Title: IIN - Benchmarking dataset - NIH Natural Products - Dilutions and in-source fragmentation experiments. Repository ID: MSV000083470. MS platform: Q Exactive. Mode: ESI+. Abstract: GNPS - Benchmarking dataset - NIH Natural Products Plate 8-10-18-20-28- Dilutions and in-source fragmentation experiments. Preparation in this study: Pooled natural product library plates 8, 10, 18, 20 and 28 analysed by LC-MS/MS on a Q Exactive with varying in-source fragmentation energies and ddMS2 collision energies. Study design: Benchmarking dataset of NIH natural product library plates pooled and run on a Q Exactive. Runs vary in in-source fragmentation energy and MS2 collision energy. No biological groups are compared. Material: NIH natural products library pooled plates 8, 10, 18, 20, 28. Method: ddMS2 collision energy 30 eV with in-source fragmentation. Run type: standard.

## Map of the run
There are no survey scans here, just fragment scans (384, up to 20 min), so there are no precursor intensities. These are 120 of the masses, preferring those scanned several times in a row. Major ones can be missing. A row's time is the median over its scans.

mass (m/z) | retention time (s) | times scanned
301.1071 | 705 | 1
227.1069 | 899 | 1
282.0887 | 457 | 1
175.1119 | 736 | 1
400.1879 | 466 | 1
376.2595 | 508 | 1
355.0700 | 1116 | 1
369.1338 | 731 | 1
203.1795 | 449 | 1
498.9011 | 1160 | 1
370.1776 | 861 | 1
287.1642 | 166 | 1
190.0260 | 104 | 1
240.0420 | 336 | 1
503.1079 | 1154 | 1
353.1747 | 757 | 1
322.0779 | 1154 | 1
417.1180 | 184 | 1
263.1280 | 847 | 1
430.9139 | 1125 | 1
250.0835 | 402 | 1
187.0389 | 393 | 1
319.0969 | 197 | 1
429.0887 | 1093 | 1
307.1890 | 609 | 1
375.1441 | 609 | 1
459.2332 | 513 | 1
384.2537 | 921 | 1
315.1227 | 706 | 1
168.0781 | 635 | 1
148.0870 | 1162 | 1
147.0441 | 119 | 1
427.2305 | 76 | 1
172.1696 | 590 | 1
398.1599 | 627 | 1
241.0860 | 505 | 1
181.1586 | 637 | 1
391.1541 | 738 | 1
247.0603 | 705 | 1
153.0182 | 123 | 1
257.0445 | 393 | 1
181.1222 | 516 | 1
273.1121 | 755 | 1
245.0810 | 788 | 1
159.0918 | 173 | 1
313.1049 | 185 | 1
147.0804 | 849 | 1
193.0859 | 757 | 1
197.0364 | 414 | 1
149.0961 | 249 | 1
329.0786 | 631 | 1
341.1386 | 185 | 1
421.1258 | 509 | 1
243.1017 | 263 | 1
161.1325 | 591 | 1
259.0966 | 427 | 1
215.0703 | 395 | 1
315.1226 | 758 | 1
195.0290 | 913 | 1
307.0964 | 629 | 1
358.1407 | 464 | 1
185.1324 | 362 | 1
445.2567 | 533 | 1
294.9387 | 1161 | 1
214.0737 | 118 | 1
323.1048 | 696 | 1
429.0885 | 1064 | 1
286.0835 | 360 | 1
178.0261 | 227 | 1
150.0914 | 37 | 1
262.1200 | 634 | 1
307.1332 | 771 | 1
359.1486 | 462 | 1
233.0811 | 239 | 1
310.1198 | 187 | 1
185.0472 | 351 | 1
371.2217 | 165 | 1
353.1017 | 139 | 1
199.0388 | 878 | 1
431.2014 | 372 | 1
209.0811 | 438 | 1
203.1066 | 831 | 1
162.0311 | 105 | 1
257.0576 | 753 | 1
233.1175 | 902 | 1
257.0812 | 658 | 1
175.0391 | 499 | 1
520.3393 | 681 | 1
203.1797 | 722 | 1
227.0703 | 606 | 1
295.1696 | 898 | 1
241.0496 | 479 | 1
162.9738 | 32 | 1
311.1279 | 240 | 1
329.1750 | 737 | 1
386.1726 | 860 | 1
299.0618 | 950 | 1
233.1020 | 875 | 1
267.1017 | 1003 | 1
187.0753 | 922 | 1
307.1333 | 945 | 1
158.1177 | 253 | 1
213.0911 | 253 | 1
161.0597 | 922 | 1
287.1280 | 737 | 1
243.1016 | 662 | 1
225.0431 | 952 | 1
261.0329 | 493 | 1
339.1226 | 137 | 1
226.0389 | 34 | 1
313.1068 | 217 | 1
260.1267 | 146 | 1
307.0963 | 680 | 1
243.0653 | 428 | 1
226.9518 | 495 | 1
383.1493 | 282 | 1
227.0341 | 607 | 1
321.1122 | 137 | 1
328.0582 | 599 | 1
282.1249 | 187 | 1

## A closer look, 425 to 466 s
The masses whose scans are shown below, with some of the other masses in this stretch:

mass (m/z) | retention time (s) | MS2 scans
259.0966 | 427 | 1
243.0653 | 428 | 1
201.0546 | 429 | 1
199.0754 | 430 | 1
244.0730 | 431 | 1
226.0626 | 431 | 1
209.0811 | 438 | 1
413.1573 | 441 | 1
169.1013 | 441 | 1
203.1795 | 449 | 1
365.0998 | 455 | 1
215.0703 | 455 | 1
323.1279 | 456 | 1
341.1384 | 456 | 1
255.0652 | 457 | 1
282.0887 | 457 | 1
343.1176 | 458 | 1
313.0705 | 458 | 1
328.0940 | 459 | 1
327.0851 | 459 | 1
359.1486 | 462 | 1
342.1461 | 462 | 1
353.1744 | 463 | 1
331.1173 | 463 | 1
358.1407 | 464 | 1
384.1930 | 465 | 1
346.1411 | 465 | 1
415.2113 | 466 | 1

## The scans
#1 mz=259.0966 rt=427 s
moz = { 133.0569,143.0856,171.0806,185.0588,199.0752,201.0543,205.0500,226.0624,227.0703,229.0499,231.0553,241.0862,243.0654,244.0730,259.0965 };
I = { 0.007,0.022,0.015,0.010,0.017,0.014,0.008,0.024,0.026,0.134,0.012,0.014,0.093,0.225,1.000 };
Ion C15H15O4+, likely [M+H]+ of C15H14O4; structure open. Likely class: Benzopyrans.
Peaks: 143.0856 = C11H11+ loss of C4H4O4; 171.0806 = C12H11O+ loss of C3H4O3; 185.0588 = C12H9O2+ loss of C3H6O2; 199.0752 = C13H11O2+ loss of C2H4O2; 201.0543 = C12H9O3+ loss of C3H6O; 226.0624 = C14H10O3+•; 227.0703 = C14H11O3+ loss of CH4O; 229.0499 = C13H9O4+ loss of C2H6; 241.0862 = C15H13O3+ loss of H2O; 243.0654 = C14H11O4+ loss of CH4; 244.0730 = C14H12O4+•; 259.0965 = C15H15O4+ precursor

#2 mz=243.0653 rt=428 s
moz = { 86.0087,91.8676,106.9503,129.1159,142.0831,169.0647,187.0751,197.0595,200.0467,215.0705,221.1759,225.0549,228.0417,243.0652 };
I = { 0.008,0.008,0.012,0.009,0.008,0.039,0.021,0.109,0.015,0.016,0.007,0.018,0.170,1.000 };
Ion formula C14H11O4+; adduct and structure open.
Peaks: 169.0647 = C12H9O+ loss of C2H2O3; 187.0751 = C12H11O2+ loss of C2O2; 197.0595 = C13H9O2+ loss of CH2O2; 215.0705 = C13H11O3+ loss of CO; 225.0549 = C14H9O3+ loss of H2O; 228.0417 = C13H8O4+•; 243.0652 = C14H11O4+ precursor

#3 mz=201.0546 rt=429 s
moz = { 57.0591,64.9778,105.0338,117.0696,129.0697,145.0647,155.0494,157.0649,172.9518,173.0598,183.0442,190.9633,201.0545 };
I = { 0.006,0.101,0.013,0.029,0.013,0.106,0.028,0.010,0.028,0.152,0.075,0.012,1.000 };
Ion formula C12H9O3+; adduct and structure open.
Peaks: 105.0338 = C7H5O+ loss of C5H4O2; 117.0696 = C9H9+ loss of C3O3; 129.0697 = C10H9+ loss of C2O3; 145.0647 = C10H9O+ loss of C2O2; 155.0494 = C11H7O+ loss of CH2O2; 157.0649 = C11H9O+ loss of CO2; 173.0598 = C11H9O2+ loss of CO; 183.0442 = C12H7O2+ loss of H2O; 201.0545 = C12H9O3+ precursor

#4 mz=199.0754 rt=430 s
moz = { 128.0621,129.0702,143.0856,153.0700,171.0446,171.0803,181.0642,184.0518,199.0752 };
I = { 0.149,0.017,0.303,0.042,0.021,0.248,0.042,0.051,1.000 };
Ion formula C13H11O2+; adduct and structure open.
Peaks: 128.0621 = C10H8+•; 129.0702 = C10H9+ loss of C3H2O2; 143.0856 = C11H11+ loss of C2O2; 153.0700 = C12H9+ loss of CH2O2; 171.0446 = C11H7O2+ loss of C2H4; 171.0803 = C12H11O+ loss of CO; 181.0642 = C13H9O+ loss of H2O; 184.0518 = C12H8O2+•; 199.0752 = C13H11O2+ precursor

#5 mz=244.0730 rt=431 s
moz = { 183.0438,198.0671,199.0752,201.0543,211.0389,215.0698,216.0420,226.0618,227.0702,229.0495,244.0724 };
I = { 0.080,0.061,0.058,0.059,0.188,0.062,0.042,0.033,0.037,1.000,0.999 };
Candidate ion formulas, none certain: C10H15NO4P+ 0.66. If right, neutral C10H14NO4P, [M+H]+. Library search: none.

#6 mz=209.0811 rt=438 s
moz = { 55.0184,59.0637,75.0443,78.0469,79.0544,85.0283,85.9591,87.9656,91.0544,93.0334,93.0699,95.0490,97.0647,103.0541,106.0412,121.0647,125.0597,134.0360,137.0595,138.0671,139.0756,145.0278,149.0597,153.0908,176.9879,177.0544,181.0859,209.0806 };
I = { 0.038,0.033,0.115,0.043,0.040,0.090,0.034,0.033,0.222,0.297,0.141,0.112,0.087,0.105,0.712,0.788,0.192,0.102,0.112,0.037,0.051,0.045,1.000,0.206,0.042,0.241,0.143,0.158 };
Ion formula C11H13O4+; adduct and structure open.
Peaks: 75.0443 = C3H7O2+ loss of C8H6O2; 79.0544 = C6H7+ loss of C5H6O4; 85.0283 = C4H5O2+ loss of C7H8O2; 91.0544 = C7H7+ loss of C4H6O4; 93.0334 = C6H5O+ loss of C5H8O3; 93.0699 = C7H9+ loss of C4H4O4; 95.0490 = C6H7O+ loss of C5H6O3; 97.0647 = C6H9O+ loss of C5H4O3; 103.0541 = C8H7+ loss of C3H6O4; 106.0412 = C7H6O+•; 121.0647 = C8H9O+ loss of C3H4O3; 125.0597 = C7H9O2+ loss of C4H4O2; 134.0360 = C8H6O2+•; 137.0595 = C8H9O2+ loss of C3H4O2; 139.0756 = C8H11O2+ loss of C3H2O2; 145.0278 = C9H5O2+; 149.0597 = C9H9O2+ loss of C2H4O2; 153.0908 = C9H13O2+ loss of C2O2; 177.0544 = C10H9O3+ loss of CH4O; 181.0859 = C10H13O3+ loss of CO; 209.0806 = C11H13O4+ precursor

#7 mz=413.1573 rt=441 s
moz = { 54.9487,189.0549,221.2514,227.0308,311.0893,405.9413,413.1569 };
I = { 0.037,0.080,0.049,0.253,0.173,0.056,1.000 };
Ion C21H26NaO7+, likely [M+Na]+ of C21H26O7; structure open.
Candidates for C21H26O7 [M+Na]+, with the chance of each: 0.14 C=C(COC(=O)CC(C)C)C(O)C(OC)c1c(OC)ccc2ccc(=O)oc12; 0.86 not listed
Peaks: 189.0549 = C11H9O3+; 227.0308 = C11H8NaO4+ loss of C10H18O3; 311.0893 = C16H16NaO5+ loss of C5H10O2; 413.1569 = C21H26NaO7+ precursor

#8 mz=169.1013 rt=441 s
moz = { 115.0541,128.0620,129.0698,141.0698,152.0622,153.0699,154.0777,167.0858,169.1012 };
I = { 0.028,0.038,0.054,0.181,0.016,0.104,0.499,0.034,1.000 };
Ion formula C13H13+; adduct and structure open.
Peaks: 115.0541 = C9H7+ loss of C4H6; 129.0698 = C10H9+ loss of C3H4; 141.0698 = C11H9+ loss of C2H4; 153.0699 = C12H9+ loss of CH4; 154.0777 = C12H10+•; 169.1012 = C13H13+ precursor

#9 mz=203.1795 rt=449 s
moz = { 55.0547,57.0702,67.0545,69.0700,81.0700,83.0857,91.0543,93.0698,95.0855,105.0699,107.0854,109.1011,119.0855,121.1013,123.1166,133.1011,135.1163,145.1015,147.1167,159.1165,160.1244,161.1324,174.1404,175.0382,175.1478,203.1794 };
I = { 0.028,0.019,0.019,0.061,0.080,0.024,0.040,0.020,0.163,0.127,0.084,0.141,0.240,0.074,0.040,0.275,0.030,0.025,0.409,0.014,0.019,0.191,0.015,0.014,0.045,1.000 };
Ion formula C15H23+; adduct and structure open.
Peaks: 55.0547 = C4H7+ loss of C11H16; 57.0702 = C4H9+ loss of C11H14; 67.0545 = C5H7+ loss of C10H16; 69.0700 = C5H9+ loss of C10H14; 81.0700 = C6H9+ loss of C9H14; 83.0857 = C6H11+ loss of C9H12; 91.0543 = C7H7+ loss of C8H16; 93.0698 = C7H9+ loss of C8H14; 95.0855 = C7H11+ loss of C8H12; 105.0699 = C8H9+ loss of C7H14; 107.0854 = C8H11+ loss of C7H12; 109.1011 = C8H13+ loss of C7H10; 119.0855 = C9H11+ loss of C6H12; 121.1013 = C9H13+ loss of C6H10; 123.1166 = C9H15+ loss of C6H8; 133.1011 = C10H13+ loss of C5H10; 135.1163 = C10H15+ loss of C5H8; 145.1015 = C11H13+ loss of C4H10; 147.1167 = C11H15+ loss of C4H8; 161.1324 = C12H17+ loss of C3H6; 175.1478 = C13H19+ loss of C2H4; 203.1794 = C15H23+ precursor

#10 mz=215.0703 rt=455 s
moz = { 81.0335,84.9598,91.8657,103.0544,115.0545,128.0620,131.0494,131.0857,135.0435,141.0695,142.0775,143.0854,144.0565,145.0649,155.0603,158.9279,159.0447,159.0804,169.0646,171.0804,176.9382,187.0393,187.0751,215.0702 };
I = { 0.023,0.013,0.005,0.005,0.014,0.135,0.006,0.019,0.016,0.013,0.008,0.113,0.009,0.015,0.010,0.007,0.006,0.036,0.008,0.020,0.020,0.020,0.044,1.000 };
Ion formula C13H11O3+; adduct and structure open.
Peaks: 81.0335 = C5H5O+ loss of C8H6O2; 115.0545 = C9H7+ loss of C4H4O3; 128.0620 = C10H8+•; 131.0494 = C9H7O+ loss of C4H4O2; 131.0857 = C10H11+ loss of C3O3; 135.0435 = C8H7O2+ loss of C5H4O; 141.0695 = C11H9+ loss of C2H2O3; 143.0854 = C11H11+ loss of C2O3; 145.0649 = C10H9O+ loss of C3H2O2; 159.0447 = C10H7O2+ loss of C3H4O; 159.0804 = C11H11O+ loss of C2O2; 169.0646 = C12H9O+ loss of CH2O2; 171.0804 = C12H11O+ loss of CO2; 187.0393 = C11H7O3+ loss of C2H4; 187.0751 = C12H11O2+ loss of CO; 215.0702 = C13H11O3+ precursor

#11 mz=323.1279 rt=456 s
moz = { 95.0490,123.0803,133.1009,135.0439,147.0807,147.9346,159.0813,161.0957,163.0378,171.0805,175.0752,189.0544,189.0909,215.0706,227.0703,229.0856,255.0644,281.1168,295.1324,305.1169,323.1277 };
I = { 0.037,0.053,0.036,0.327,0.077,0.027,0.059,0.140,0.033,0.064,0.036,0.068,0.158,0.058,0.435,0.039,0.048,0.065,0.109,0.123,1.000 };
Ion formula C20H19O4+; adduct and structure open.
Peaks: 95.0490 = C6H7O+; 123.0803 = C8H11O+; 133.1009 = C10H13+ loss of C10H6O4; 135.0439 = C8H7O2+ loss of C12H12O2; 147.0807 = C10H11O+ loss of C10H8O3; 159.0813 = C11H11O+ loss of C9H8O3; 161.0957 = C11H13O+ loss of C9H6O3; 171.0805 = C12H11O+ loss of C8H8O3; 175.0752 = C11H11O2+ loss of C9H8O2; 189.0544 = C11H9O3+ loss of C9H10O; 189.0909 = C12H13O2+ loss of C8H6O2; 215.0706 = C13H11O3+ loss of C7H8O; 227.0703 = C14H11O3+ loss of C6H8O; 229.0856 = C14H13O3+ loss of C6H6O; 255.0644 = C15H11O4+ loss of C5H8; 281.1168 = C18H17O3+ loss of C2H2O; 295.1324 = C19H19O3+ loss of CO; 305.1169 = C20H17O3+ loss of H2O; 323.1277 = C20H19O4+ precursor

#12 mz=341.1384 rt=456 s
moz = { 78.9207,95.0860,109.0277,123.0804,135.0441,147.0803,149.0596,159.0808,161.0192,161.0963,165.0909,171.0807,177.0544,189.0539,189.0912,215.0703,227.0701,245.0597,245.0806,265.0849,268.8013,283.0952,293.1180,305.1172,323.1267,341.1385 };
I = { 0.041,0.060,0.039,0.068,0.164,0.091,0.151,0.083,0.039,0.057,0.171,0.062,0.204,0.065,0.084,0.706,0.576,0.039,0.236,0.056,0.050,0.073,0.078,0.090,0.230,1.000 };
Ion formula C20H21O5+; adduct and structure open.
Peaks: 95.0860 = C7H11+; 109.0277 = C6H5O2+; 123.0804 = C8H11O+; 135.0441 = C8H7O2+; 147.0803 = C10H11O+ loss of C10H10O4; 149.0596 = C9H9O2+ loss of C11H12O3; 159.0808 = C11H11O+ loss of C9H10O4; 161.0963 = C11H13O+ loss of C9H8O4; 165.0909 = C10H13O2+ loss of C10H8O3; 171.0807 = C12H11O+ loss of C8H10O4; 177.0544 = C10H9O3+ loss of C10H12O2; 189.0539 = C11H9O3+ loss of C9H12O2; 189.0912 = C12H13O2+ loss of C8H8O3; 215.0703 = C13H11O3+ loss of C7H10O2; 227.0701 = C14H11O3+ loss of C6H10O2; 245.0597 = C17H9O2+; 245.0806 = C14H13O4+ loss of C6H8O; 265.0849 = C17H13O3+ loss of C3H8O2; 293.1180 = C19H17O3+ loss of CH4O2; 305.1172 = C20H17O3+ loss of 2 H2O; 323.1267 = C20H19O4+ loss of H2O; 341.1385 = C20H21O5+ precursor

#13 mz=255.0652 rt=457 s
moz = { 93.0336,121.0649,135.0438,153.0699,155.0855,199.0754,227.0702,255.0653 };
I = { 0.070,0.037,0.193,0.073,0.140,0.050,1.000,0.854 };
Ion formula C15H11O4+; adduct and structure open.
Peaks: 93.0336 = C6H5O+ loss of C9H6O3; 135.0438 = C8H7O2+ loss of C7H4O2; 153.0699 = C12H9+ loss of C3H2O4; 155.0855 = C12H11+ loss of C3O4; 199.0754 = C13H11O2+ loss of C2O2; 227.0702 = C14H11O3+ loss of CO; 255.0653 = C15H11O4+ precursor

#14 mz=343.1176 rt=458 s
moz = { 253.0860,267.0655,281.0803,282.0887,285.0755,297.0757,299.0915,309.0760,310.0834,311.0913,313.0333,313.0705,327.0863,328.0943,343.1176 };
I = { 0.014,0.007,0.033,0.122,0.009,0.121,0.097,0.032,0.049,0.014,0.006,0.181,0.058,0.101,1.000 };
[M+H]+ of C19H18O6: Scutellarein tetramethyl ether, COc1ccc(-c2cc(=O)c3c(OC)c(OC)c(OC)cc3o2)cc1, or an isomer much like it.
Candidates for C19H18O6 [M+H]+, with the chance of each: 0.40 Scutellarein tetramethyl ether, COc1ccc(-c2cc(=O)c3c(OC)c(OC)c(OC)cc3o2)cc1; 0.03 2-(4-hydroxy-3-methylphenyl)-5,6,7-trimethoxychromen-4-one, COc1cc2oc(-c3ccc(O)c(C)c3)cc(=O)c2c(OC)c1OC; 0.57 not listed
Peaks: 253.0860 = C16H13O3+ loss of C3H6O3; 281.0803 = C17H13O4+ loss of C2H6O2; 282.0887 = C17H14O4+•; 285.0755 = C16H13O5+ loss of C3H6O; 297.0757 = C17H13O5+ loss of C2H6O; 299.0915 = C17H15O5+ loss of C2H4O; 309.0760 = C18H13O5+; 310.0834 = C18H14O5+•; 311.0913 = C18H15O5+ loss of CH4O; 313.0705 = C17H13O6+ loss of C2H6; 327.0863 = C18H15O6+ loss of CH4; 328.0943 = C18H16O6+•; 343.1176 = C19H19O6+ precursor

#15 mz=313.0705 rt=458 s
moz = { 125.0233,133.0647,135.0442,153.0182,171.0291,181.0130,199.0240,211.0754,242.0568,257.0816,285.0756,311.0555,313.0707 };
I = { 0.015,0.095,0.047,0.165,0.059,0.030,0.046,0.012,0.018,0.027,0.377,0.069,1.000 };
Ion formula C17H13O6+; adduct and structure open.
Peaks: 125.0233 = C6H5O3+ loss of C11H8O3; 133.0647 = C9H9O+ loss of C8H4O5; 135.0442 = C8H7O2+ loss of C9H6O4; 153.0182 = C7H5O4+ loss of C10H8O2; 171.0291 = C7H7O5+ loss of C10H6O; 181.0130 = C8H5O5+ loss of C9H8O; 199.0240 = C8H7O6+ loss of C9H6; 257.0816 = C15H13O4+ loss of C2O2; 285.0756 = C16H13O5+ loss of CO; 313.0707 = C17H13O6+ precursor

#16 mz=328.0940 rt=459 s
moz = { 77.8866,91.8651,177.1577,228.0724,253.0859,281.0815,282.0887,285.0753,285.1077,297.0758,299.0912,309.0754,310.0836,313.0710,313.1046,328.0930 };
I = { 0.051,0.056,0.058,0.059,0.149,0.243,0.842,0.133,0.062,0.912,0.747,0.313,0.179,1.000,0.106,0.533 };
Reads as metal adduct ion.

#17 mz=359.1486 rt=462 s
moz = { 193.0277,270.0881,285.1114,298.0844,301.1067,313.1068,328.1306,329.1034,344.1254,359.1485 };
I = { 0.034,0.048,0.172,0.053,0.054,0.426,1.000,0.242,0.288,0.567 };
Ion formula C20H23O6+; adduct and structure open.
Candidates for C20H22O6 [M+H]+, with the chance of each: 0.09 1,2,3,6,7,8-hexamethoxyanthracene, COc1cc2cc3cc(OC)c(OC)c(OC)c3cc2c(OC)c1OC; 0.07 COc1cc2c(ccc3cc(OC)c(OC)c(OC)c32)c(OC)c1OC (in silico); 0.07 1,2,3,6,7,8-hexamethoxyphenanthrene, COc1cc2c(ccc3c(OC)c(OC)c(OC)cc32)c(OC)c1OC; 0.04 2,3,4,5,6,7-hexamethoxyphenanthrene, COc1cc2ccc3cc(OC)c(OC)c(OC)c3c2c(OC)c1OC; 0.73 not listed
Peaks: 285.1114 = C17H17O4+ loss of C3H6O2; 301.1067 = C17H17O5+ loss of C3H6O; 313.1068 = C18H17O5+ loss of C2H6O; 328.1306 = C19H20O5+•; 344.1254 = C19H20O6+•; 359.1485 = C20H23O6+ precursor

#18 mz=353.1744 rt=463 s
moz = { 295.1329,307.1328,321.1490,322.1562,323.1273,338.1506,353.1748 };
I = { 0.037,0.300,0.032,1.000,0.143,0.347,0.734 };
Tentative composition C22H25O4+.
Peaks: 307.1328 = C20H19O3+ loss of C2H6O; 322.1562 = C21H22O3+•; 323.1273 = C20H19O4+ loss of C2H6; 338.1506 = C21H22O4+•; 353.1748 = C22H25O4+ precursor

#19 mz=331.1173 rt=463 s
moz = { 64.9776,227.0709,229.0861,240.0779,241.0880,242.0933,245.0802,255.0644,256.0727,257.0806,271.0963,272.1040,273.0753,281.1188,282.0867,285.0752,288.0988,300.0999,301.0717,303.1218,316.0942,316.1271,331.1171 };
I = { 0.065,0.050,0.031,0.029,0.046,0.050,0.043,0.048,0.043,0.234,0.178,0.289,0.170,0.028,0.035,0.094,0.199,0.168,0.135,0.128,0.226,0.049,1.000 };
Ion formula C18H19O6+; adduct and structure open.
Peaks: 227.0709 = C14H11O3+ loss of C4H8O3; 229.0861 = C14H13O3+ loss of C4H6O3; 242.0933 = C15H14O3+•; 245.0802 = C14H13O4+ loss of C4H6O2; 255.0644 = C15H11O4+ loss of C3H8O2; 256.0727 = C15H12O4+•; 257.0806 = C15H13O4+ loss of C3H6O2; 271.0963 = C16H15O4+ loss of C2H4O2; 272.1040 = C16H16O4+•; 273.0753 = C15H13O5+ loss of C3H6O; 285.0752 = C16H13O5+ loss of C2H6O; 288.0988 = C16H16O5+•; 300.0999 = C17H16O5+•; 303.1218 = C17H19O5+ loss of CO; 316.0942 = C17H16O6+•; 331.1171 = C18H19O6+ precursor

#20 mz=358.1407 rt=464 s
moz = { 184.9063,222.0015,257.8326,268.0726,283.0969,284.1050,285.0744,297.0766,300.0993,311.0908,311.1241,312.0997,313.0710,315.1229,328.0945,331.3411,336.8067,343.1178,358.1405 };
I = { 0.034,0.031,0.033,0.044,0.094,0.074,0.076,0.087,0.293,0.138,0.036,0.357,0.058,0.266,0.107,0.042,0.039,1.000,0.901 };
Losses from the precursor: C2H6O to 312.0997. Candidate ion formulas, none certain: C16H25NO6P+ 0.12. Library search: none.

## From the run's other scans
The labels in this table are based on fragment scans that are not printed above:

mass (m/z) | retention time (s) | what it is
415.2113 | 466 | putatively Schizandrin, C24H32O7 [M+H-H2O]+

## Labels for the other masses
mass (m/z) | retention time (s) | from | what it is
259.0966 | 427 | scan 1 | probably C15H14O4 [M+H]+
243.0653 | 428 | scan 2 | C14H11O4+
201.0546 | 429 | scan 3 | C12H9O3+
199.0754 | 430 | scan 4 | C13H11O2+
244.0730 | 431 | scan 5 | unassigned
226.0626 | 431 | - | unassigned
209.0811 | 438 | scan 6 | C11H13O4+
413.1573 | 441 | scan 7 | probably C21H26O7 [M+Na]+
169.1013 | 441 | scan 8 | C13H13+
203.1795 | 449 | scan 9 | C15H23+
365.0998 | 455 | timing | probably [M+Na]+ of the molecule that gives 343.1176 (Scutellarein tetramethyl ether or an isomer)
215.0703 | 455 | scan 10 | C13H11O3+
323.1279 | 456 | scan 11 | C20H19O4+
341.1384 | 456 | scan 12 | C20H21O5+
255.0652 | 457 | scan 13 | C15H11O4+
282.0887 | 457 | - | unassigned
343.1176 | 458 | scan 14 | Scutellarein tetramethyl ether or an isomer, C19H18O6 [M+H]+
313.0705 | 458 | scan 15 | C17H13O6+
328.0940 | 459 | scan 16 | probably a metal adduct ion
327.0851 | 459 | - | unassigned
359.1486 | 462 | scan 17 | C20H23O6+
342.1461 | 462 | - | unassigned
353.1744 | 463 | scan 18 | tentatively C22H25O4+
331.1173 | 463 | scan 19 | C18H19O6+
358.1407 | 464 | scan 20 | unassigned
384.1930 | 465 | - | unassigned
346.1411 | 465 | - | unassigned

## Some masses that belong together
- At 458 s, 2 masses probably come from one molecule, Scutellarein tetramethyl ether or an isomer (C19H18O6): 343.1176 [M+H]+ and 365.0998 [M+Na]+.